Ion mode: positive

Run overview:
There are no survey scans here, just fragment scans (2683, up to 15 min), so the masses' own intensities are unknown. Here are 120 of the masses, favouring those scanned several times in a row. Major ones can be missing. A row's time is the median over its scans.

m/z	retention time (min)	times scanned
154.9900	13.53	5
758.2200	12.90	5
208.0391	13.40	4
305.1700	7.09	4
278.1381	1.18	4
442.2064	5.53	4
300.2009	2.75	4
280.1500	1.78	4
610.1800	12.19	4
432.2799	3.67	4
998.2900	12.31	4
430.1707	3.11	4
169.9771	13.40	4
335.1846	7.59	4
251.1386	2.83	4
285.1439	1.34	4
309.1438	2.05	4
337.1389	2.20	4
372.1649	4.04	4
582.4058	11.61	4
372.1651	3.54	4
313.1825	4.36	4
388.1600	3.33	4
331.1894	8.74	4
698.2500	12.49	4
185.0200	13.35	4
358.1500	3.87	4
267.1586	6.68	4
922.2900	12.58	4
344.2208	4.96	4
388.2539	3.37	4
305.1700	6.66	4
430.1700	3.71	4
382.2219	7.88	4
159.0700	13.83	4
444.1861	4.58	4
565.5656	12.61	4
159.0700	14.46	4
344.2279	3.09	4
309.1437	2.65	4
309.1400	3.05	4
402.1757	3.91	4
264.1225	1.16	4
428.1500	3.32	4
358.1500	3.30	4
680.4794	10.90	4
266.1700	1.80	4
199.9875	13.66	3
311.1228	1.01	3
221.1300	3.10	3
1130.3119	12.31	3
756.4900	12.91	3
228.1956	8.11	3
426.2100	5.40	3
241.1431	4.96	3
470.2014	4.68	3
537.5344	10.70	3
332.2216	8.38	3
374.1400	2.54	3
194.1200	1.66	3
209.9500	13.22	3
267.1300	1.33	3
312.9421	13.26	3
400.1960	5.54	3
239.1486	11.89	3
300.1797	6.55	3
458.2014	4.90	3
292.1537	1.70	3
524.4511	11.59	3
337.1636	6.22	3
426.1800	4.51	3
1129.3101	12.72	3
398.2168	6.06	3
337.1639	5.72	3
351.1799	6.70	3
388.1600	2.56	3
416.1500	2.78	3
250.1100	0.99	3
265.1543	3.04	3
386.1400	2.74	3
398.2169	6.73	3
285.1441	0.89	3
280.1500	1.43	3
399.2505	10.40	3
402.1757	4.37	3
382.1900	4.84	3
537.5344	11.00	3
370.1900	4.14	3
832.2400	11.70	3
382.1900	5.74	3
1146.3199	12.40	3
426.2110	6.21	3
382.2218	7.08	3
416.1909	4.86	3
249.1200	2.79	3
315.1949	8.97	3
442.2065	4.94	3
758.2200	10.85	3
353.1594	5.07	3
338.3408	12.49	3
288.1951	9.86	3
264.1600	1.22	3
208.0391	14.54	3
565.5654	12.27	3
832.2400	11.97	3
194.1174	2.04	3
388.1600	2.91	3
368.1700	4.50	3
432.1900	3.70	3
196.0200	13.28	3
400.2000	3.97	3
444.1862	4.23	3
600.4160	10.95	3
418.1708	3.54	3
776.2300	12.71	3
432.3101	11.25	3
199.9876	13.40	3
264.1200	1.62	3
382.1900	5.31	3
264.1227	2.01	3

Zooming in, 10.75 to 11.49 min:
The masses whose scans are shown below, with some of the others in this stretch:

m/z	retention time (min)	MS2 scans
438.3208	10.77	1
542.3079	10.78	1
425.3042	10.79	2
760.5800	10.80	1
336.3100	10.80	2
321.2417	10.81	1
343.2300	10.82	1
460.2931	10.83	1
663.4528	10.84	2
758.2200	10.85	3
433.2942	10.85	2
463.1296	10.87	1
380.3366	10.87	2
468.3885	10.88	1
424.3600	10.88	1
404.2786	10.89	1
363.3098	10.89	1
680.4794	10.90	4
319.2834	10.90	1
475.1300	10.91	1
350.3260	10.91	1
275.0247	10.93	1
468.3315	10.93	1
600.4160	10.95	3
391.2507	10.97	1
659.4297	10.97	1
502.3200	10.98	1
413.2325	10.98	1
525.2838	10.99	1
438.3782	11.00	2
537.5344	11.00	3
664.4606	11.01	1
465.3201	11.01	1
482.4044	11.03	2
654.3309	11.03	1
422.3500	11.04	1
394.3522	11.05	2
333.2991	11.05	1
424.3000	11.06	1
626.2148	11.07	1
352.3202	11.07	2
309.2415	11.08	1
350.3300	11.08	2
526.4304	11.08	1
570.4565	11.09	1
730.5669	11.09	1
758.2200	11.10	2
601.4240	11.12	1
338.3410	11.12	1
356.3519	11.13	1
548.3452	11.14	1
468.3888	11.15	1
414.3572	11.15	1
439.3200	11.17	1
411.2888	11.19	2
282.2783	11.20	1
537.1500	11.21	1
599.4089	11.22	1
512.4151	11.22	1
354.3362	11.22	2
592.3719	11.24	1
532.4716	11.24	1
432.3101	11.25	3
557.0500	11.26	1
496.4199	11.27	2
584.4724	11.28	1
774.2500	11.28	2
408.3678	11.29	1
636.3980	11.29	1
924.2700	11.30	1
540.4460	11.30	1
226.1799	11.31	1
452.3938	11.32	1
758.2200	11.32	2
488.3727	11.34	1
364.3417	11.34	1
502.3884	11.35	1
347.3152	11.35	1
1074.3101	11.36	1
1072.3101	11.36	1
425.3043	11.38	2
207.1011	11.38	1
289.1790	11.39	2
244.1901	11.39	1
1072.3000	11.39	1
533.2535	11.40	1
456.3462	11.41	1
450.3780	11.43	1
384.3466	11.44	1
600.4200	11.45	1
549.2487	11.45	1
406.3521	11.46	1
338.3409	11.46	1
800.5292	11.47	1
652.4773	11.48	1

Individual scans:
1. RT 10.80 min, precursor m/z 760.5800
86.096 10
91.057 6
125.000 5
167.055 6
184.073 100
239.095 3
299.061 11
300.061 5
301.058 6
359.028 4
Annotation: Fragments: 184.073 C5H15NO4P+, 125.000 C2H6O4P+, 86.096 C5H12N+. [M+H]+ of PC 34:1, C42H82NO8P (rule-based lipid annotation).

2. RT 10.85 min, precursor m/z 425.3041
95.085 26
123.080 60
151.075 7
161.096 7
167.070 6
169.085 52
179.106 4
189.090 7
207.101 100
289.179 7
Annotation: Fragment formulas: 207.101 C12H15O3+, 169.085 C9H13O3+, 123.080 C8H11O+. Ion formula C28H41O3+; adduct and structure open.

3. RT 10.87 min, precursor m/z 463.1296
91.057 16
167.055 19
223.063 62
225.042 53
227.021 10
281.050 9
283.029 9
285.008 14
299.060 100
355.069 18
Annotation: Likely siloxane background ion.

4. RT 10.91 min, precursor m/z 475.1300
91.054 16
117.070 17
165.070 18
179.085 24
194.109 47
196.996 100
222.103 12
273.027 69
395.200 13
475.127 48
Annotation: Low-mass fragments fit 117.070 C9H9+, 91.054 C7H7+.

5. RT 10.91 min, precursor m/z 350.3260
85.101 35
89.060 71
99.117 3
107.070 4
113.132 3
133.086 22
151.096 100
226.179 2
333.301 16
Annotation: Peaks explained: 333.301 C19H41O4+, 151.096 C6H15O4+, 85.101 C6H13+. [M+NH4]+ of C19H40O4; a weak lead is 2-[2-(2-tridecoxyethoxy)ethoxy]ethanol, CCCCCCCCCCCCCOCCOCCOCCO or something close to it.

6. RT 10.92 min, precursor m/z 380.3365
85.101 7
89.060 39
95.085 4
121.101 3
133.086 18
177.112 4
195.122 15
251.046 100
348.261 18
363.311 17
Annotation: Precursor loses NH3 to 363.311. Fragment formulas: 363.311 C20H43O5+, 195.122 C8H19O5+, 85.101 C6H13+. Ion formula C20H46NO5+; adduct and structure open. Much of the strong signal is not assigned to this ion.

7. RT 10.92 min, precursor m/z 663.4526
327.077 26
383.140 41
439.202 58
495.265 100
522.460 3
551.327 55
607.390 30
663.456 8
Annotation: Fragments: 551.327 C34H48O4P+, 495.265 C30H40O4P+, 439.202 C26H32O4P+. Tris(2,4-di-tert-butylphenyl)phosphate, C42H63O4P, [M+H]+, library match (level 2). SMILES CC(C)(C)c1ccc(OP(=O)(Oc2ccc(C(C)(C)C)cc2C(C)(C)C)Oc2ccc(C(C)(C)C)cc2C(C)(C)C)c(C(C)(C)C)c1

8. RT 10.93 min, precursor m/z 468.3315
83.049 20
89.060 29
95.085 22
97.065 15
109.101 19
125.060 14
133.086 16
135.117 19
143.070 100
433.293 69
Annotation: Assigned product ions: 433.293 C26H41O5+, 143.070 C7H11O3+, 95.085 C7H11+, 83.049 C5H7O+. C26H46NO6+; most likely C26H42O6 as [M+NH4]+. No structure assigned.

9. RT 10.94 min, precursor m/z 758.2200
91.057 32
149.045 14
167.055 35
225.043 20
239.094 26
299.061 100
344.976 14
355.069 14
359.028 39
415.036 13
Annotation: Likely siloxane background ion.

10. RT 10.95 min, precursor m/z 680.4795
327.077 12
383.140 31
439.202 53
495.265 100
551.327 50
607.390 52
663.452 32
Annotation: Comes out with scan 7, and the two masses fit one molecule, C42H63O4P, as [M+H]+ there and [M+NH4]+ here. Precursor loses NH3 to 663.452. Fragments: 495.265 C30H40O4P+, 439.202 C26H32O4P+. [M+NH4]+ of C42H63O4P; best candidate, uncertain: Tris(2,4-di-tert-butylphenyl)phosphate, CC(C)(C)c1ccc(OP(=O)(Oc2ccc(C(C)(C)C)cc2C(C)(C)C)Oc2ccc(C(C)(C)C)cc2C(C)(C)C)c(C(C)(C)C)c1. Likely class: Organic phosphoric acids and derivatives.
Chance of each structure for C42H63O4P [M+NH4]+: Tris(2,4-di-tert-butylphenyl)phosphate, CC(C)(C)c1ccc(OP(=O)(Oc2ccc(C(C)(C)C)cc2C(C)(C)C)Oc2ccc(C(C)(C)C)cc2C(C)(C)C)c(C(C)(C)C)c1 (0.53); other (0.47)

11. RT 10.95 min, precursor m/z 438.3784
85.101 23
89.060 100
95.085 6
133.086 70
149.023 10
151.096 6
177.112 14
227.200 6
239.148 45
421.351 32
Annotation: Fragment formulas: 421.351 C23H49O6+, 239.148 C10H23O6+. C23H52NO6+; most likely C23H48O6 as [M+NH4]+. No structure assigned.

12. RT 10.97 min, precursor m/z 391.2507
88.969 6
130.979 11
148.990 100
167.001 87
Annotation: Assigned ions: 167.001 C4H7O5S+, 148.990 C4H5O4S+. C20H39O5S+; most likely C20H38O5S as [M+H]+. No structure assigned.
Chance of each structure for C20H38O5S [M+H]+: CCCCC(CC)COC(=O)CS(=O)CC(=O)OCC(CC)CCCC (in silico) (0.13); bis(2-ethylhexyl) 2-hydroxysulfanylbutanedioate, CCCCC(CC)COC(=O)CC(SO)C(=O)OCC(CC)CCCC (0.04); other (0.83)

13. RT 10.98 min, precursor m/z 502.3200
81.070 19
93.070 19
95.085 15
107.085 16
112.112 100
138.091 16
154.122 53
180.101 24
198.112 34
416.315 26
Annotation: Low-mass fragments fit 154.122 C9H16NO+, 112.112 C7H14N+, 107.085 C8H11+, 93.070 C7H9+, 81.070 C6H9+. Ranked ion formulas (unconfirmed): C26H48NO6S+ 0.45.

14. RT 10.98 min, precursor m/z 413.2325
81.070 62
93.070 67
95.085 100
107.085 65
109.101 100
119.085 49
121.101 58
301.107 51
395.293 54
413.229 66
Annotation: Elutes with scan 12, and together they fit one molecule, C20H38O5S, as [M+H]+ there and [M+Na]+ here. The ion is then C20H38NaO5S+.

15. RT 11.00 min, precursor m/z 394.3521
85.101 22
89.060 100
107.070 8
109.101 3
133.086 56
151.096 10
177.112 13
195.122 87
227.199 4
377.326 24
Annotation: C21H48NO5+; most likely C21H44O5 as [M+NH4]+. No structure assigned. Likely class: Organooxygen compounds.
Chance of each structure for C21H44O5 [M+NH4]+: 2-[2-[2-(2-tridecoxyethoxy)ethoxy]ethoxy]ethanol, CCCCCCCCCCCCCOCCOCCOCCOCCO (0.13); 2-[2-[2-(2-tridecan-7-yloxyethoxy)ethoxy]ethoxy]ethanol, CCCCCCC(CCCCCC)OCCOCCOCCOCCO (0.06); CCCCCCCCCCCC(C)OCCOCCOCCOCCO (in silico) (0.04); other (0.77)

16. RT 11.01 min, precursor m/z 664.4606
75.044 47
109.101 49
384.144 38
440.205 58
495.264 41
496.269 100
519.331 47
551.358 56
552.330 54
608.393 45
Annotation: Low-mass fragments fit 109.101 C8H13+, 75.044 C3H7O2+.

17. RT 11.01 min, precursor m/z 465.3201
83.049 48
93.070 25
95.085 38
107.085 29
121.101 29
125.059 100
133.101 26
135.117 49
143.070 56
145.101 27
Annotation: Fragments: 143.070 C7H11O3+, 135.117 C10H15+, 125.059 C7H9O2+, 107.085 C8H11+, 95.085 C7H11+, 83.049 C5H7O+. Ion formula C27H45O6+; adduct and structure open.

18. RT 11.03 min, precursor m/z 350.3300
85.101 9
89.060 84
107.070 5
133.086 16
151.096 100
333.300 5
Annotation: Low-mass fragments fit 89.060 C4H9O2+, 85.101 C6H13+.

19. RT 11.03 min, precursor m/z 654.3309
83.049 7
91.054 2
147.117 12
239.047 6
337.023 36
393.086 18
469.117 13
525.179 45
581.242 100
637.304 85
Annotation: Precursor loses NH3 to 637.304. Assigned product ions: 637.304 C33H51O8P2+, 581.242 C29H43O8P2+. [M+NH4]+ of C33H50O8P2; best candidate, uncertain: CC(C)(C)c1ccc(OP2(=O)OCC3(CO2)COP(=O)(Oc2ccc(C(C)(C)C)cc2C(C)(C)C)OC3)c(C(C)(C)C)c1.
Chance of each structure for C33H50O8P2 [M+NH4]+: CC(C)(C)c1ccc(OP2(=O)OCC3(CO2)COP(=O)(Oc2ccc(C(C)(C)C)cc2C(C)(C)C)OC3)c(C(C)(C)C)c1 (0.66); other (0.34)

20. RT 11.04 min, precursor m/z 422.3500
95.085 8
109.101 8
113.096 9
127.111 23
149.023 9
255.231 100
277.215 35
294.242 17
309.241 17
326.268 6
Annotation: Low-mass fragments fit 127.111 C8H15O+, 113.096 C7H13O+, 109.101 C8H13+, 95.085 C7H11+.

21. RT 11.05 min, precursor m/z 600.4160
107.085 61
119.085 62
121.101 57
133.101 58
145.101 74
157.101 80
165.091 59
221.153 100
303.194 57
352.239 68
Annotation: Low-mass fragments fit 157.101 C12H13+, 119.085 C9H11+, 107.085 C8H11+. Ranked ion formulas (unconfirmed): C36H59NO4P+ 0.15.

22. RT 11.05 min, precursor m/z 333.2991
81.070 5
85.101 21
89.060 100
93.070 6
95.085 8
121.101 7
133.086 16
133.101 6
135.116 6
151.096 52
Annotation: Fragment formulas: 151.096 C6H15O4+, 85.101 C6H13+. [M+H]+ of C19H40O4; a weak lead is 2-[2-(2-tridecoxyethoxy)ethoxy]ethanol, CCCCCCCCCCCCCOCCOCCOCCO or something close to it. Likely class: Organooxygen compounds.
Chance of each structure for C19H40O4 [M+H]+: 2-[2-(2-tridecoxyethoxy)ethoxy]ethanol, CCCCCCCCCCCCCOCCOCCOCCO (0.18); other (0.82)

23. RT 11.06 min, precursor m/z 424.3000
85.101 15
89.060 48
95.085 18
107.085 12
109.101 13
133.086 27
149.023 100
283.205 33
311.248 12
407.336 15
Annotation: Low-mass fragments fit 109.101 C8H13+, 107.085 C8H11+, 95.085 C7H11+, 89.060 C4H9O2+, 85.101 C6H13+.

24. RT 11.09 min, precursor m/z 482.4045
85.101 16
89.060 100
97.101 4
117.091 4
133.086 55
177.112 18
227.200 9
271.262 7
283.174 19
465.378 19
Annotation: Assigned ions: 465.378 C25H53O7+, 283.174 C12H27O7+, 227.200 C14H27O2+, 85.101 C6H13+. C25H56NO7+; most likely C25H52O7 as [M+NH4]+. No structure assigned. Likely class: Organooxygen compounds.

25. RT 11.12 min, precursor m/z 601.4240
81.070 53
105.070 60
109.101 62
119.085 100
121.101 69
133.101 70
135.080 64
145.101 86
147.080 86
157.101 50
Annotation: Peaks explained: 147.080 C10H11O+, 119.085 C9H11+. Ion formula C40H57O4+; adduct and structure open.

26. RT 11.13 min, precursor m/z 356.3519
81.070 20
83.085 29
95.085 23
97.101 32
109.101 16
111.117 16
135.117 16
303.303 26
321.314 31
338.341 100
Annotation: Assigned ions: 338.341 C22H44NO+, 321.314 C22H41O+, 97.101 C7H13+, 83.085 C6H11+. Ion formula C22H46NO2+; adduct and structure open.

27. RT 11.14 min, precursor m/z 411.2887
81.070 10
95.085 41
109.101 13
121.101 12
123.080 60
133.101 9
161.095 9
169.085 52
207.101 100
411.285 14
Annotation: Fragment formulas: 207.101 C12H15O3+, 169.085 C9H13O3+, 123.080 C8H11O+. Tentative composition C27H39O3+.

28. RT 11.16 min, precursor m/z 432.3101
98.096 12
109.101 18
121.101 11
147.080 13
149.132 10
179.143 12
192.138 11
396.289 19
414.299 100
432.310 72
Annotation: Fragment formulas: 414.299 C26H40NO3+, 396.289 C26H38NO2+, 179.143 C12H19O+, 147.080 C10H11O+, 109.101 C8H13+, 98.096 C6H12N+. Ion formula C26H42NO4+; adduct and structure open.

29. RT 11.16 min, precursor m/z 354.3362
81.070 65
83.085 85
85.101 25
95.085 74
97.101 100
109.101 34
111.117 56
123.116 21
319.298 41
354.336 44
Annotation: Assigned ions: 97.101 C7H13+, 95.085 C7H11+, 83.085 C6H11+. Level 3: related to the [M+H]+ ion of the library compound, NCCCCCCCCCCCCCCCC(=O)C1CCCCC1, with +O (+15.9949 Da). That gives C22H43NO2 ([M+H]+). The link is tentative.

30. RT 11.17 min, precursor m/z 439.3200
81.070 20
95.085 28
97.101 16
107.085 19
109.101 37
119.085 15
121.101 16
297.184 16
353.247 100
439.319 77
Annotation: Fragment formulas: 353.247 C24H33O2+, 109.101 C8H13+, 95.085 C7H11+. Ion formula C29H43O3+; adduct and structure open.

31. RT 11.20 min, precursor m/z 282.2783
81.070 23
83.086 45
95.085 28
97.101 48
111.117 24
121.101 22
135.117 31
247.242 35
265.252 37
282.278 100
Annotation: Assigned product ions: 265.252 C18H33O+, 97.101 C7H13+, 83.086 C6H11+. Ion formula C18H36NO+; adduct and structure open.

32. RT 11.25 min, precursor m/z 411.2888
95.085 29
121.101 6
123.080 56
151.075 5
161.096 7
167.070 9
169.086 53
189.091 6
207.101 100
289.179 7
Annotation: Fragments: 207.101 C12H15O3+, 123.080 C8H11O+. Tentative composition C27H39O3+.

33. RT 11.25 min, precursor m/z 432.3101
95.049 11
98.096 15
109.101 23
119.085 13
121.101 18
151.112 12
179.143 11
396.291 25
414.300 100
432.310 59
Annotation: Peaks explained: 414.300 C26H40NO3+, 119.085 C9H11+, 109.101 C8H13+, 98.096 C6H12N+. Ion formula C26H42NO4+; adduct and structure open.

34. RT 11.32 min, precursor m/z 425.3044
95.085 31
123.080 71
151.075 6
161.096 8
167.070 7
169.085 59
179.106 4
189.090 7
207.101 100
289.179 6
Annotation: Fragment formulas: 207.101 C12H15O3+, 169.085 C9H13O3+, 123.080 C8H11O+, 95.085 C7H11+. Ion formula C28H41O3+; adduct and structure open.

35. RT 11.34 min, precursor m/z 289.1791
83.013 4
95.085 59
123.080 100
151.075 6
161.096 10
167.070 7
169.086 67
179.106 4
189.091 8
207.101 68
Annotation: Fragment formulas: 207.101 C12H15O3+, 169.086 C9H13O3+, 123.080 C8H11O+. Tentative composition C18H25O3+.

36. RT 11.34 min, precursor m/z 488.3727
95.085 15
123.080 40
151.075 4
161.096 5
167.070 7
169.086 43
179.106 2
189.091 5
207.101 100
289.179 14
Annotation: Assigned ions: 207.101 C12H15O3+, 169.086 C9H13O3+. Ion formula C30H50NO4+; adduct and structure open.

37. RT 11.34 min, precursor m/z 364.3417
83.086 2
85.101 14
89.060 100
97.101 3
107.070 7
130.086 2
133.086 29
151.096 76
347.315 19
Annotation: Precursor loses NH3 to 347.315. Peaks explained: 347.315 C20H43O4+, 151.096 C6H15O4+, 107.070 C4H11O3+, 85.101 C6H13+. [M+NH4]+ of C20H42O4; a weak lead is 2-[2-(2-tetradecoxyethoxy)ethoxy]ethanol, CCCCCCCCCCCCCCOCCOCCOCCO or something close to it.

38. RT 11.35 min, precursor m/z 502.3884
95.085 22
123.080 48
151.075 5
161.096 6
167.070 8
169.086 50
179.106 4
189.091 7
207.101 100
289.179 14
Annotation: Fragments: 207.101 C12H15O3+, 169.086 C9H13O3+, 123.080 C8H11O+. Ion formula C31H52NO4+; adduct and structure open.

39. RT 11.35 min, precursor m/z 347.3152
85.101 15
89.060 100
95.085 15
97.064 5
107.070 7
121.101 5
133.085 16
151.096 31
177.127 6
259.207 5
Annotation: Comes out with scan 37, and the two masses fit one molecule, C20H42O4, as [M+NH4]+ there and [M+H]+ here. So this ion is probably C20H43O4+.

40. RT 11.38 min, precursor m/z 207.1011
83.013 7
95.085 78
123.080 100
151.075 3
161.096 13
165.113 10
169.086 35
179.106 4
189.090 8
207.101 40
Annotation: Assigned product ions: 169.086 C9H13O3+, 161.096 C11H13O+, 123.080 C8H11O+, 95.085 C7H11+. Ion formula C12H15O3+; adduct and structure open.

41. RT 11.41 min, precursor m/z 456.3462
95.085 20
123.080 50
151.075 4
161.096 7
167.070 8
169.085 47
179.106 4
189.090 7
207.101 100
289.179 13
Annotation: Peaks explained: 289.179 C18H25O3+, 207.101 C12H15O3+, 169.085 C9H13O3+, 167.070 C9H11O3+, 123.080 C8H11O+, 95.085 C7H11+. Tentative composition C29H46NO3+.

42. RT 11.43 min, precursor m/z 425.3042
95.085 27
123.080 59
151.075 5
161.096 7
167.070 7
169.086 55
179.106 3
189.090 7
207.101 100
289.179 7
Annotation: Peaks explained: 207.101 C12H15O3+, 123.080 C8H11O+. Ion formula C28H41O3+; adduct and structure open.

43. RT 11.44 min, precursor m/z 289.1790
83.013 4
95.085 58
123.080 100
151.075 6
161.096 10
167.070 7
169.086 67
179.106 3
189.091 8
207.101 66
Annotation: Fragments: 207.101 C12H15O3+, 169.086 C9H13O3+, 123.080 C8H11O+, 95.085 C7H11+. Tentative composition C18H25O3+.

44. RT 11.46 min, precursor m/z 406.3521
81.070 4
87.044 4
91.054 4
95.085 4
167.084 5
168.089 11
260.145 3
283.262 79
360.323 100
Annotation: Peaks explained: 91.054 C7H7+, 87.044 C4H7O2+, 81.070 C6H9+. C22H48NO5+; most likely C22H44O5 as [M+NH4]+. No structure assigned.
Chance of each structure for C22H44O5 [M+NH4]+: 2-[2-(2-hydroxyethoxy)ethoxy]ethyl hexadecanoate, CCCCCCCCCCCCCCCC(=O)OCCOCCOCCO (0.46); other (0.54)

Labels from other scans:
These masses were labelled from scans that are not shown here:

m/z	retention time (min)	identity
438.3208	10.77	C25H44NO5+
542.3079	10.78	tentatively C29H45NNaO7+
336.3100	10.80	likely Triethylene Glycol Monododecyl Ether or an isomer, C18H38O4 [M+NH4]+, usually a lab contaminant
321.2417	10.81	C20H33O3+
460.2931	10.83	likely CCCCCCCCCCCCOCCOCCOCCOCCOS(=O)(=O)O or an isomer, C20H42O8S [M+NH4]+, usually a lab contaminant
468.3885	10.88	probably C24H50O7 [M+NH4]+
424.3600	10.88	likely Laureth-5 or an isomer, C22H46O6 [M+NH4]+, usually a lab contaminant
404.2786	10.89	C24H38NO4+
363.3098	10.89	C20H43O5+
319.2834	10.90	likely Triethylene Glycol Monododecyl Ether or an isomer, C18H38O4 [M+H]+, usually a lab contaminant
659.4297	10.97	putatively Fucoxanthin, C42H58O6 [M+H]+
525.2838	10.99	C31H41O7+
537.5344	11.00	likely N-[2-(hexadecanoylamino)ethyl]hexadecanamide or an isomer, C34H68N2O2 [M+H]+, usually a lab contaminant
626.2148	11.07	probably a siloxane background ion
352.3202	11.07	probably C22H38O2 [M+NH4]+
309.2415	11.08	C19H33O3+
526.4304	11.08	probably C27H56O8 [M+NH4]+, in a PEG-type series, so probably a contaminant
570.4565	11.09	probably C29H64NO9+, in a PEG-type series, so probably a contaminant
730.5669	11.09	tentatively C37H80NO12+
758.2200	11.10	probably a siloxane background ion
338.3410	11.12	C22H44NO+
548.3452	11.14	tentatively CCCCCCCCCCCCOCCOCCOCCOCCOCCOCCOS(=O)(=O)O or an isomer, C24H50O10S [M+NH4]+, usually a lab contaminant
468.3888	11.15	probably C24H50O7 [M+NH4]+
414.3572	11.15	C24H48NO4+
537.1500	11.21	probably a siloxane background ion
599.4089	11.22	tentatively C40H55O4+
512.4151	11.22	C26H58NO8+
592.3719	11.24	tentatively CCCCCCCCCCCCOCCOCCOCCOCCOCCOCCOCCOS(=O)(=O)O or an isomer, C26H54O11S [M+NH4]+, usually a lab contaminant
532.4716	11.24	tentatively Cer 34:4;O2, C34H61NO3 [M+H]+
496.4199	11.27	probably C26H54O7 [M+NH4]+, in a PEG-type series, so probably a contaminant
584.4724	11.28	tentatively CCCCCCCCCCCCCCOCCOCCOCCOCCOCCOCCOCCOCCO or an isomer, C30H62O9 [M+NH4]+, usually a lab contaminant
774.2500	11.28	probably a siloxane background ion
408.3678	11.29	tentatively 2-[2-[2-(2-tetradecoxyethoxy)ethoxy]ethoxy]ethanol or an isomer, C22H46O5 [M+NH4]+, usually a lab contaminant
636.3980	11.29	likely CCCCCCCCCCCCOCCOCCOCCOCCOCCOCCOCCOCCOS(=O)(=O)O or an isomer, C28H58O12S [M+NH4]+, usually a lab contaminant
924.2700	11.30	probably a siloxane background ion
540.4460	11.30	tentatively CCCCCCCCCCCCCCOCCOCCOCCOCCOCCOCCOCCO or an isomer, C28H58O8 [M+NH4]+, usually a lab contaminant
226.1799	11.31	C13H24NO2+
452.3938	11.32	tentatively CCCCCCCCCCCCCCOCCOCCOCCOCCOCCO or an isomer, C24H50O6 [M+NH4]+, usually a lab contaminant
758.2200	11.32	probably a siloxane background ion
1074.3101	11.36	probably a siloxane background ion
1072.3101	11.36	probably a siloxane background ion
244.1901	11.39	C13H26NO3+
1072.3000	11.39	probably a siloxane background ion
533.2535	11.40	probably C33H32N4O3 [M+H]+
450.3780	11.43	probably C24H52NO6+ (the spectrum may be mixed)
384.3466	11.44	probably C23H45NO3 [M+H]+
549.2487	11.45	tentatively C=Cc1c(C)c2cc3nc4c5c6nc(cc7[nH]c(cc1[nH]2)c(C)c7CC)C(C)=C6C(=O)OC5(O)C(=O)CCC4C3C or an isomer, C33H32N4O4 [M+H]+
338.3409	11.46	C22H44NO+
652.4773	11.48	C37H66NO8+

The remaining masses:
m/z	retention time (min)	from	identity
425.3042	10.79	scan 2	C28H41O3+
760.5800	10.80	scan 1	PC 34:1, C42H82NO8P [M+H]+
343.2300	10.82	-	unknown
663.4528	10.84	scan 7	putatively Tris(2,4-di-tert-butylphenyl)phosphate, C42H63O4P [M+H]+, usually a lab contaminant
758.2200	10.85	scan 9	probably a siloxane background ion
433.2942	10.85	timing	probably [M+H-H2O]+ of the molecule that gives 468.3315 (C26H42O6)
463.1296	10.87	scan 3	probably a siloxane background ion
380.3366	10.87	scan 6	probably C20H46NO5+ (the spectrum may be mixed)
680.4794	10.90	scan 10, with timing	probably [M+NH4]+ of the molecule that gives 663.4528 (putatively Tris(2,4-di-tert-butylphenyl)phosphate), usually a lab contaminant
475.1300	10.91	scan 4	unknown
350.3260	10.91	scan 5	tentatively 2-[2-(2-tridecoxyethoxy)ethoxy]ethanol or an isomer, C19H40O4 [M+NH4]+, usually a lab contaminant
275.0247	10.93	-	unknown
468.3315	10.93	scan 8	probably C26H42O6 [M+NH4]+
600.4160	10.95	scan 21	unknown
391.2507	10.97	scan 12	probably C20H38O5S [M+H]+
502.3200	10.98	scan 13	unknown
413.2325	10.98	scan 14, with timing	probably [M+Na]+ of the molecule that gives 391.2507 (C20H38O5S)
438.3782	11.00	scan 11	probably C23H48O6 [M+NH4]+, in a PEG-type series, so probably a contaminant
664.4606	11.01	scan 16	unknown
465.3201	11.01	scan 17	C27H45O6+
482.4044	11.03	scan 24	probably C25H52O7 [M+NH4]+, in a PEG-type series, so probably a contaminant
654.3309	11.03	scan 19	tentatively CC(C)(C)c1ccc(OP2(=O)OCC3(CO2)COP(=O)(Oc2ccc(C(C)(C)C)cc2C(C)(C)C)OC3)c(C(C)(C)C)c1, C33H50O8P2 [M+NH4]+, usually a lab contaminant
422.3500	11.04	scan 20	unknown
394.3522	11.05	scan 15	probably C21H44O5 [M+NH4]+, in a PEG-type series, so probably a contaminant
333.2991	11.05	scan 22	tentatively 2-[2-(2-tridecoxyethoxy)ethoxy]ethanol or an isomer, C19H40O4 [M+H]+, usually a lab contaminant
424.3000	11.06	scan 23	unknown
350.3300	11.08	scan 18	unknown
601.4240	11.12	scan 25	C40H57O4+
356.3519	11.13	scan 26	C22H46NO2+
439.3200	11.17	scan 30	C29H43O3+
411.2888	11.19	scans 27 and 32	tentatively C27H39O3+
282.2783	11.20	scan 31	C18H36NO+
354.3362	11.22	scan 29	probably C22H43NO2 [M+H]+
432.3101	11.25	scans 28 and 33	C26H42NO4+
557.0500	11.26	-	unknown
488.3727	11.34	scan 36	C30H50NO4+
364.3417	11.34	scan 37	tentatively 2-[2-(2-tetradecoxyethoxy)ethoxy]ethanol or an isomer, C20H42O4 [M+NH4]+, usually a lab contaminant
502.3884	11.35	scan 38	C31H52NO4+
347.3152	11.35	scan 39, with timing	probably [M+H]+ of the molecule that gives 364.3417 (tentatively 2-[2-(2-tetradecoxyethoxy)ethoxy]ethanol or an isomer), usually a lab contaminant
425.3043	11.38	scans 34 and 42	C28H41O3+
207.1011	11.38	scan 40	C12H15O3+
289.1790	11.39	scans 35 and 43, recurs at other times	tentatively C18H25O3+ (perhaps background, or a peak's tail)
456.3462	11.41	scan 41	tentatively C29H46NO3+
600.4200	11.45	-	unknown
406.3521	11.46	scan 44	probably C22H44O5 [M+NH4]+
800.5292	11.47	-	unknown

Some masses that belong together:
- At 10.84 min, 2 masses probably come from one molecule, putatively Tris(2,4-di-tert-butylphenyl)phosphate (C42H63O4P), usually a lab contaminant: 663.4528 [M+H]+ and 680.4794 [M+NH4]+.
- At 10.93 min, 2 masses probably come from one molecule, C26H42O6: 468.3315 [M+NH4]+ and 433.2942 [M+H-H2O]+.
- At 10.97 min, 2 masses probably come from one molecule, C20H38O5S: 391.2507 [M+H]+ and 413.2325 [M+Na]+.
- At 11.34 min, 2 masses probably come from one molecule, tentatively 2-[2-(2-tetradecoxyethoxy)ethoxy]ethanol or an isomer (C20H42O4), usually a lab contaminant: 364.3417 [M+NH4]+ and 347.3152 [M+H]+.